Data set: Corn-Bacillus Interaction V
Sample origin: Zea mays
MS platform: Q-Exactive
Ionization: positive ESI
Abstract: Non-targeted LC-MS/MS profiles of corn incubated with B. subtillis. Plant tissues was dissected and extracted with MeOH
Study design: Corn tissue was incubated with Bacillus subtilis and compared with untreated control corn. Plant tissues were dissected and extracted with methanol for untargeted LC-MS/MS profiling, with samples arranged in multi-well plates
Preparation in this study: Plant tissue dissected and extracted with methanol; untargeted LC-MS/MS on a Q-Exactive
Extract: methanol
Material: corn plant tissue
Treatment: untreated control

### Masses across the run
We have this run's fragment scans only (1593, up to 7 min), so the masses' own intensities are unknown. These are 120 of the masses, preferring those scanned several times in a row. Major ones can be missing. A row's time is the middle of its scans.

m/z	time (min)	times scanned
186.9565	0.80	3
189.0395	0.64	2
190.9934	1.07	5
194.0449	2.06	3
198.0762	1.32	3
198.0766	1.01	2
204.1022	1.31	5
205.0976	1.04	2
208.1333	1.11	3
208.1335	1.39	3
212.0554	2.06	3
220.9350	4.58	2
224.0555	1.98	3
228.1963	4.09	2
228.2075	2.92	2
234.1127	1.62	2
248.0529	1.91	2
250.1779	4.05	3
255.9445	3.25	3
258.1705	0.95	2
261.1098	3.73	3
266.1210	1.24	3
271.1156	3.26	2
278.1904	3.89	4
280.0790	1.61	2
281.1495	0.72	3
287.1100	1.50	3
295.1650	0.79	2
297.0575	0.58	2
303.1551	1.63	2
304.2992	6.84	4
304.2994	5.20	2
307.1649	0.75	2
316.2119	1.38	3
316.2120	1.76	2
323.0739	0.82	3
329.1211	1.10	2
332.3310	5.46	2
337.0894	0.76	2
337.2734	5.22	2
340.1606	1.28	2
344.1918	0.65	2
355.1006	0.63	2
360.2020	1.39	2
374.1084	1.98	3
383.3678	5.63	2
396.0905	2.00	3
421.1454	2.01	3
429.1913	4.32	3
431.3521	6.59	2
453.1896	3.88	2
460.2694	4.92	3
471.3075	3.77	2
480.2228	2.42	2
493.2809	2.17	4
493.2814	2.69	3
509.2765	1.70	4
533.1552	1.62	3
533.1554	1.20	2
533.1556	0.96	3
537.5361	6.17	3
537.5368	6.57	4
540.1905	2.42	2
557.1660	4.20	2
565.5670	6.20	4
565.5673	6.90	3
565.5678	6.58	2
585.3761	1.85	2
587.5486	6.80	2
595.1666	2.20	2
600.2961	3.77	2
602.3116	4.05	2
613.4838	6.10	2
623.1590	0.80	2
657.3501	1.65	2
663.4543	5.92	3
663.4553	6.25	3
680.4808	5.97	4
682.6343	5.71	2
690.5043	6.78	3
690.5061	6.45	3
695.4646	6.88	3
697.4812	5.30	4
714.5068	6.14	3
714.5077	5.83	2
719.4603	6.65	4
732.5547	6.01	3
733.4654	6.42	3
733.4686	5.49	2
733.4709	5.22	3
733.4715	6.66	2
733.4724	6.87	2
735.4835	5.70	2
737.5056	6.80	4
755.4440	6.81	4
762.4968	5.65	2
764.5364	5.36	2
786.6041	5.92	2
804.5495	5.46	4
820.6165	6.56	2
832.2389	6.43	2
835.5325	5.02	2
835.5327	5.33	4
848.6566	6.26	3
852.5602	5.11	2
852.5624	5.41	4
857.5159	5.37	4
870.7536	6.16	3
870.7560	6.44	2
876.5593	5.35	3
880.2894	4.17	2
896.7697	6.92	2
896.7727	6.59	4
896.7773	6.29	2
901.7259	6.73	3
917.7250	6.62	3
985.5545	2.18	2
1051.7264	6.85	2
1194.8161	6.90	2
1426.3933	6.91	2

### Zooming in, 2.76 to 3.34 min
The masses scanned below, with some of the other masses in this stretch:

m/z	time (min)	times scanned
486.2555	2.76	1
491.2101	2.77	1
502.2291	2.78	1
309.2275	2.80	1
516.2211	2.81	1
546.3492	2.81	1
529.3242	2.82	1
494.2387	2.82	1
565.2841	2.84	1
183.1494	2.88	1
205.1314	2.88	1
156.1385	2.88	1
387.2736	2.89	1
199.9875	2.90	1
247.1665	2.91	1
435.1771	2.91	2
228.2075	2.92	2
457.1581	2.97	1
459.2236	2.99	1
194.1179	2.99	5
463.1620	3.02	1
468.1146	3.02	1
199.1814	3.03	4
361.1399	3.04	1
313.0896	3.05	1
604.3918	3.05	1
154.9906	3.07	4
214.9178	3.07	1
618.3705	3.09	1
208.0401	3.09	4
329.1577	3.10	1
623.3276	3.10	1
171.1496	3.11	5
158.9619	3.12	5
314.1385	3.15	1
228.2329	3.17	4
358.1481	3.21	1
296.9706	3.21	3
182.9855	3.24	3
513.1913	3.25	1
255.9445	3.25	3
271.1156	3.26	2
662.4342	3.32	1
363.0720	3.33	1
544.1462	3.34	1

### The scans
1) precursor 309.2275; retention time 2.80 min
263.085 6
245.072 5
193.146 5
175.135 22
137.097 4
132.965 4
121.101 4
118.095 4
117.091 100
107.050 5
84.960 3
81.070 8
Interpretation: Likely formula C15H32O6 ([M+H]+, ion C15H33O6+). (p = 0.88). Class: Organooxygen compounds. This scan alone may not settle the call.
Assigned peaks: 121.101 = C9H13+; 117.091 = C6H13O2+ (loss of C9H20O4); 107.050 = C7H7O+; 81.070 = C6H9+
Structure candidates for C15H32O6 [M+H]+, most likely first: PPG (5), CC(O)COC(C)COC(C)COC(C)COC(C)CO 20%; OCCCOCCCOCCCOCCCOCCCO 7%; CC(O)COCC(C)OC(C)COCC(C)OC(C)CO 3%; something else 70%

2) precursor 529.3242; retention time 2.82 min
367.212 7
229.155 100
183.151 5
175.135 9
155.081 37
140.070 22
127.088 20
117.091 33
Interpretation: Best ion formula, uncertain: C24H49O12+. This ion alone may not settle the call. Much of the strong signal is not assigned to this ion.

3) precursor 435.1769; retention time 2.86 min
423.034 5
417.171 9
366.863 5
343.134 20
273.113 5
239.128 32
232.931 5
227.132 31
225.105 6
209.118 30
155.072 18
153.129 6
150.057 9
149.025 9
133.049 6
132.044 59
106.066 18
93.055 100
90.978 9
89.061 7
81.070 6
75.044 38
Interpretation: Likely formula C21H26N2O8 ([M+H]+, ion C21H27N2O8+). (p = 0.78). Class: Benzene and substituted derivatives. This scan alone may not settle the call.
Assigned peaks: 273.113 = C16H17O4+ (loss of C5H10N2O4); 239.128 = C13H19O4+ (loss of C8H8N2O4); 227.132 = C15H17NO+•; 209.118 = C12H17O3+; 155.072 = C11H9N+•; 132.044 = C8H6NO+; 93.055 = C3H9O3+; 89.061 = C4H9O2+; 81.070 = C6H9+; 75.044 = C3H7O2+
Structure candidates for C21H26N2O8 [M+H]+, most likely first: O=C(Nc1ccc(Cc2ccc(NC(=O)OCC(O)CO)cc2)cc1)OCC(O)CO (in silico) 15%; something else 85%

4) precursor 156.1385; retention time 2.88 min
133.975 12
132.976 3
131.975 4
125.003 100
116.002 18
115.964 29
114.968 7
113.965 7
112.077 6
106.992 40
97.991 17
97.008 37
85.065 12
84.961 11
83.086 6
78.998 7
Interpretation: Composition C9H18NO+; not identified further. Possibly formed in the source. Much of the strong signal is not assigned to this ion.

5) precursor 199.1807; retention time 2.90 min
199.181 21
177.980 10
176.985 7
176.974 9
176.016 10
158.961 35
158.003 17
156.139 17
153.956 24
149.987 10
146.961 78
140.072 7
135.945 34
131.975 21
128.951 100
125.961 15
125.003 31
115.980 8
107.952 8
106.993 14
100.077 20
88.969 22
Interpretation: Best ion formula, uncertain: C11H23N2O+. The call may need more than this one scan. Much of the strong signal is not assigned to this ion.

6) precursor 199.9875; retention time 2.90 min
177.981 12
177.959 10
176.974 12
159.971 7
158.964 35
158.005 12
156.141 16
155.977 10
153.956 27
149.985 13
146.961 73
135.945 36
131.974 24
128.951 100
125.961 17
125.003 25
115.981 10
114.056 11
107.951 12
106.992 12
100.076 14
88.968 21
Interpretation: Reads as inorganic or metal-containing ion. (p = 0.80)

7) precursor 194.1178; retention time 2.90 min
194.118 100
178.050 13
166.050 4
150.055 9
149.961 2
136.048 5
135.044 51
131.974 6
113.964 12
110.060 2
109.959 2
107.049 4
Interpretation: Likely formula C11H15NO2 ([M+H]+, ion C11H16NO2+). (p = 0.74).
Assigned peaks: 194.118 = precursor; 150.055 = C8H8NO2+ (loss of C3H8); 135.044 = C8H7O2+ (loss of C3H9N); 107.049 = C7H7O+ (loss of C4H9NO)

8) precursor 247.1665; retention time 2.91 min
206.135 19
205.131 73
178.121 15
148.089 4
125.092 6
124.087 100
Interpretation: Best ion formula, uncertain: C12H19N6+. The call may need more than this one scan. (p = 0.72).
Assigned peaks: 205.131 = C10H15N5+•; 178.121 = C9H14N4+•; 124.087 = C6H10N3+ (loss of C6H9N3)

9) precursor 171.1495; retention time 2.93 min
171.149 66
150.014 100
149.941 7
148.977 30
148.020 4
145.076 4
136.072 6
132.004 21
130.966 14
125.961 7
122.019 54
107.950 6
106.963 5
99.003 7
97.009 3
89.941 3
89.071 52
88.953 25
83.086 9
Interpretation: Best ion formula, uncertain: C9H19N2O+. The call may need more than this one scan. Much of the strong signal is not assigned to this ion.

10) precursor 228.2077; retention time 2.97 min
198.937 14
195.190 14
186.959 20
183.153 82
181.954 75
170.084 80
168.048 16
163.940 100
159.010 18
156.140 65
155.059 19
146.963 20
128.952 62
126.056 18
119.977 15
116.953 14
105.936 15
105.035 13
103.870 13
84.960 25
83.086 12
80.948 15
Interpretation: Best ion formula, uncertain: C12H26N3O+. This scan alone may not settle the call.

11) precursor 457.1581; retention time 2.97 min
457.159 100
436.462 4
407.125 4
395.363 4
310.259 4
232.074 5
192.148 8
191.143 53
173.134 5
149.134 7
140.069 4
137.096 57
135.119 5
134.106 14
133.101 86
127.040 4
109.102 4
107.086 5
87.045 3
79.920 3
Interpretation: Comes out with scan 3, and together they fit one molecule, C21H26N2O8, as [M+H]+ there and [M+Na]+ here. That would make the ion C21H26N2NaO8+.
Assigned peaks: 457.159 = precursor; 232.074 = C14H11NNaO+; 191.143 = C13H19O+; 140.069 = C5H11NNaO2+; 137.096 = C9H13O+; 133.101 = C10H13+; 107.086 = C8H11+

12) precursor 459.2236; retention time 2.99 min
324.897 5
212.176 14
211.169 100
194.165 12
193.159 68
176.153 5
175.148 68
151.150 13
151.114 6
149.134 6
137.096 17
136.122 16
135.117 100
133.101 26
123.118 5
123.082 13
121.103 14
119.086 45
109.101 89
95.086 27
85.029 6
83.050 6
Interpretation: [M+H]+ of C22H34O10; a weak lead is CC1=CC(=O)CC(C)(C)C1CCC(C)OC1OC(COC(=O)CC(=O)O)C(O)C(O)C1O or something close to it. (p = 0.69). Class: Fatty Acyls.
Assigned peaks: 211.169 = C13H23O2+; 193.159 = C13H21O+; 175.148 = C13H19+; 137.096 = C9H13O+; 135.117 = C10H15+; 133.101 = C10H13+; 123.118 = C9H15+; 119.086 = C9H11+; 109.101 = C8H13+; 95.086 = C7H11+; 85.029 = C4H5O2+; 83.050 = C5H7O+

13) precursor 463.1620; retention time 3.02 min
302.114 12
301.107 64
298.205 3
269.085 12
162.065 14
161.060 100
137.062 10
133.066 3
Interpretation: Best ion formula, uncertain: C23H27O10+. (p = 0.87).
Assigned peaks: 302.114 = C17H18O5+•; 301.107 = C17H17O5+ (loss of C6H10O5); 161.060 = C10H9O2+

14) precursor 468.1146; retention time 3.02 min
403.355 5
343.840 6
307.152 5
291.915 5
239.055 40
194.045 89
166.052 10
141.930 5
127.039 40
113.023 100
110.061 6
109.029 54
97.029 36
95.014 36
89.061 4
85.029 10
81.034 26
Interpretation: Best ion formula, uncertain: C20H22NO12+. (p = 0.58).
Assigned peaks: 239.055 = C11H11O6+; 194.045 = C9H8NO4+; 127.039 = C6H7O3+; 113.023 = C5H5O3+; 109.029 = C6H5O2+; 97.029 = C5H5O2+; 85.029 = C4H5O2+; 81.034 = C5H5O+
Structure candidates for C20H21NO12 [M+H]+, most likely first: COc1ccc2c(c1)OC(OC1OC(COC(=O)c3ccco3)C(O)C(O)C1O)C(=O)N2O (in silico) 14%; something else 86%

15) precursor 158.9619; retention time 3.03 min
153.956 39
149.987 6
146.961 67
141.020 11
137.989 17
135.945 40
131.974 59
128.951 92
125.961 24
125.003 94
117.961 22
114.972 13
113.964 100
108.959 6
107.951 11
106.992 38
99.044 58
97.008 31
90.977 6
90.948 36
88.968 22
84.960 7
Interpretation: Reads as salt cluster ion. (p = 0.80)

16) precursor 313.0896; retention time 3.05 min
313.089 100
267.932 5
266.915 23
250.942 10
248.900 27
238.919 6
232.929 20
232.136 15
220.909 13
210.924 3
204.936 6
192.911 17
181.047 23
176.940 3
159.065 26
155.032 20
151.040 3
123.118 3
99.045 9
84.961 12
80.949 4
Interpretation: Best ion formula, uncertain: C12H18NaO8+.

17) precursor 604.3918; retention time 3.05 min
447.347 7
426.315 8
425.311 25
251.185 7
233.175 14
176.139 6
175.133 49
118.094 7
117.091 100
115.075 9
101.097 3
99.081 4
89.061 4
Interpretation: Likely formula C27H54O13 ([M+NH4]+, ion C27H58NO13+). (p = 0.82).
Assigned peaks: 425.311 = C21H45O8+ (loss of C6H13NO5); 251.185 = C12H27O5+; 233.175 = C12H25O4+; 175.133 = C9H19O3+; 117.091 = C6H13O2+; 115.075 = C6H11O2+; 89.061 = C4H9O2+
Structure candidates for C27H54O13 [M+NH4]+, most likely first: CC(O)COC(C)COC(C)COC(C)COC(C)COC(C)COC(C)COC1OC(CO)C(O)C(O)C1O (in silico) 14%; CC(CO)OCC(C)OCC(C)OCC(C)OCC(C)OCC(C)OCC(C)OC1OC(CO)C(O)C(O)C1O (in silico) 4%; something else 82%

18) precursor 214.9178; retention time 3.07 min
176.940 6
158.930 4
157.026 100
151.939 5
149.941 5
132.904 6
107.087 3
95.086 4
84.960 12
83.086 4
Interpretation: Reads as inorganic or metal-containing ion. (p = 0.80)

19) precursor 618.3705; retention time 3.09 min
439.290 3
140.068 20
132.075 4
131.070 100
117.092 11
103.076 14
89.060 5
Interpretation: Best ion formula, uncertain: C27H56NO14+. (p = 0.57).
Assigned peaks: 131.070 = C6H11O3+; 89.060 = C4H9O2+

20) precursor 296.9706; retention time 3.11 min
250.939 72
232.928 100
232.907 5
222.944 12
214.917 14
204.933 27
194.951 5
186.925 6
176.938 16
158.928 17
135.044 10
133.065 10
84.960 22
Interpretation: Reads as inorganic or metal-containing ion. (p = 0.80)

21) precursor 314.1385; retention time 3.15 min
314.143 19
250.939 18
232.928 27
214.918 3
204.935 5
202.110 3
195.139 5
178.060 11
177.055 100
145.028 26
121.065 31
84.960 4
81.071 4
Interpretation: Composition C18H20NO4+; not identified further. (p = 1.00). Class: Phenols.
Assigned peaks: 177.055 = C10H9O3+ (loss of C8H11NO); 145.028 = C9H5O2+ (loss of C9H15NO2); 121.065 = C8H9O+ (loss of C10H11NO3)

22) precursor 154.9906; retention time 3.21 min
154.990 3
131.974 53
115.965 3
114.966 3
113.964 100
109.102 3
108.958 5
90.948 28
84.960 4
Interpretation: Reads as inorganic or metal-containing ion. (p = 0.80)

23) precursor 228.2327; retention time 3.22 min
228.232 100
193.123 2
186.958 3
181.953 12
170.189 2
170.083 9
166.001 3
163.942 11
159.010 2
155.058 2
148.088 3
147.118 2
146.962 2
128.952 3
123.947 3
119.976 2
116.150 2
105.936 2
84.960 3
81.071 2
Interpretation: Reads as inorganic or metal-containing ion. (p = 0.80)

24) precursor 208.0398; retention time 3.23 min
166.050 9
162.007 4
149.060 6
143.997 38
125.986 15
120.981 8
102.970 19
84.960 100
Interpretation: Reads as calcium adduct ion (CaC7H10N3O2+). (p = 0.80)

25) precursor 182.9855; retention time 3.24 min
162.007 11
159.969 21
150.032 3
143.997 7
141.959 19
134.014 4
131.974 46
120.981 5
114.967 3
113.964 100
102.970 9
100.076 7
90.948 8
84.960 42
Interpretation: Reads as inorganic or metal-containing ion. (p = 0.80)

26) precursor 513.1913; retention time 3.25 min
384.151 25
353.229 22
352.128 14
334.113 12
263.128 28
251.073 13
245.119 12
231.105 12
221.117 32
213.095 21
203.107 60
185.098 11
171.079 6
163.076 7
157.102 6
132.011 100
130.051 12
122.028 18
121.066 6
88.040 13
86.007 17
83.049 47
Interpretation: By mass alone: 88.040 C3H6NO2+, 83.049 C5H7O+. No confident formula. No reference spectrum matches.

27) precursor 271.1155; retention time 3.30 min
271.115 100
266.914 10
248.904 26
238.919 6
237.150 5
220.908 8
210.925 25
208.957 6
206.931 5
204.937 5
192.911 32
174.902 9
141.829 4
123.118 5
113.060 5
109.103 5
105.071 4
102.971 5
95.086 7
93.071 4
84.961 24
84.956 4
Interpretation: Reads as inorganic or metal-containing ion. (p = 0.80)

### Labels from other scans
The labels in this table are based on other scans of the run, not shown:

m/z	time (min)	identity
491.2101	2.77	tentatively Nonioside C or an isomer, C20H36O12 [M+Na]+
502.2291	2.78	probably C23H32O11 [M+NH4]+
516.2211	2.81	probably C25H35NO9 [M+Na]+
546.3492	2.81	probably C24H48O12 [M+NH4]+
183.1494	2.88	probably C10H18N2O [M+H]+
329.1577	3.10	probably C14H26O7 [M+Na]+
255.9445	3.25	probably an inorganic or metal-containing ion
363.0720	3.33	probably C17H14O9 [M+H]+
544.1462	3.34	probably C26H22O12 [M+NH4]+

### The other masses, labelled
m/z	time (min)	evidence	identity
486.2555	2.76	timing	probably [M+NH4]+ of the molecule that gives 491.2101 (tentatively Nonioside C or an isomer)
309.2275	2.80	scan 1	probably C15H32O6 [M+H]+
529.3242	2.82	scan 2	tentatively C24H49O12+ (the spectrum may be mixed)
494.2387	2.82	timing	probably [M+H]+ of the molecule that gives 516.2211 (C25H35NO9)
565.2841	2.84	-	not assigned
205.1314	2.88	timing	probably [M+Na]+ of the molecule that gives 183.1494 (C10H18N2O)
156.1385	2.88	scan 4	probably C9H18NO+ (the spectrum may be mixed)
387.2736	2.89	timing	probably [2M+Na]+ of the molecule that gives 183.1494 (C10H18N2O)
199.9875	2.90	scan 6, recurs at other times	probably an inorganic or metal-containing ion (perhaps background, or a peak's tail)
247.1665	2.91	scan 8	tentatively C12H19N6+
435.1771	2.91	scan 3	probably C21H26N2O8 [M+H]+
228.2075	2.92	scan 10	tentatively C12H26N3O+
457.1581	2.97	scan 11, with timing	probably [M+Na]+ of the molecule that gives 435.1771 (C21H26N2O8)
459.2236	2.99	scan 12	tentatively CC1=CC(=O)CC(C)(C)C1CCC(C)OC1OC(COC(=O)CC(=O)O)C(O)C(O)C1O or an isomer, C22H34O10 [M+H]+
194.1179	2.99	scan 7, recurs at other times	probably C11H15NO2 [M+H]+ (perhaps background, or a peak's tail)
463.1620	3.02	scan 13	tentatively C23H27O10+
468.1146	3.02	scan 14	tentatively C20H22NO12+
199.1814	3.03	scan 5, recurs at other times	tentatively C11H23N2O+ (the spectrum may be mixed) (perhaps background, or a peak's tail)
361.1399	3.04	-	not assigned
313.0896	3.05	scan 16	tentatively C12H18NaO8+
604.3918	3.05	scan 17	probably C27H54O13 [M+NH4]+
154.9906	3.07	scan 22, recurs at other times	probably an inorganic or metal-containing ion (perhaps background, or a peak's tail)
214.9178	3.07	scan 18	probably an inorganic or metal-containing ion
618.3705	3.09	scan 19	tentatively C27H56NO14+
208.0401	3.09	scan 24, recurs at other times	probably a calcium adduct ion (perhaps background, or a peak's tail)
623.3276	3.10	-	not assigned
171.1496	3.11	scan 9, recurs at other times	tentatively C9H19N2O+ (the spectrum may be mixed) (perhaps background, or a peak's tail)
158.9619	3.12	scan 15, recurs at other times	probably a salt cluster ion (perhaps background, or a peak's tail)
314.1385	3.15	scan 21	C18H20NO4+
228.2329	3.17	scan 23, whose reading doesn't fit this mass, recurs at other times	not assigned (perhaps background, or a peak's tail)
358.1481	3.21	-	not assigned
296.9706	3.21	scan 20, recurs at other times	probably an inorganic or metal-containing ion (perhaps background, or a peak's tail)
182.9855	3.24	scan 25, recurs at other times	probably an inorganic or metal-containing ion (perhaps background, or a peak's tail)
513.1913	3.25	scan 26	not assigned
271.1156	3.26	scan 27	probably an inorganic or metal-containing ion
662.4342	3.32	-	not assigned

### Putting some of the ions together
- At 2.77 min, 2 masses probably come from one molecule, tentatively Nonioside C or an isomer (C20H36O12): 491.2101 [M+Na]+ and 486.2555 [M+NH4]+.
- At 2.81 min, 2 masses probably come from one molecule, C25H35NO9: 516.2211 [M+Na]+ and 494.2387 [M+H]+.
- At 2.88 min, 3 masses probably come from one molecule, C10H18N2O: 183.1494 [M+H]+, 205.1314 [M+Na]+ and 387.2736 [2M+Na]+.
- At 2.91 min, 2 masses probably come from one molecule, C21H26N2O8: 435.1771 [M+H]+ and 457.1581 [M+Na]+.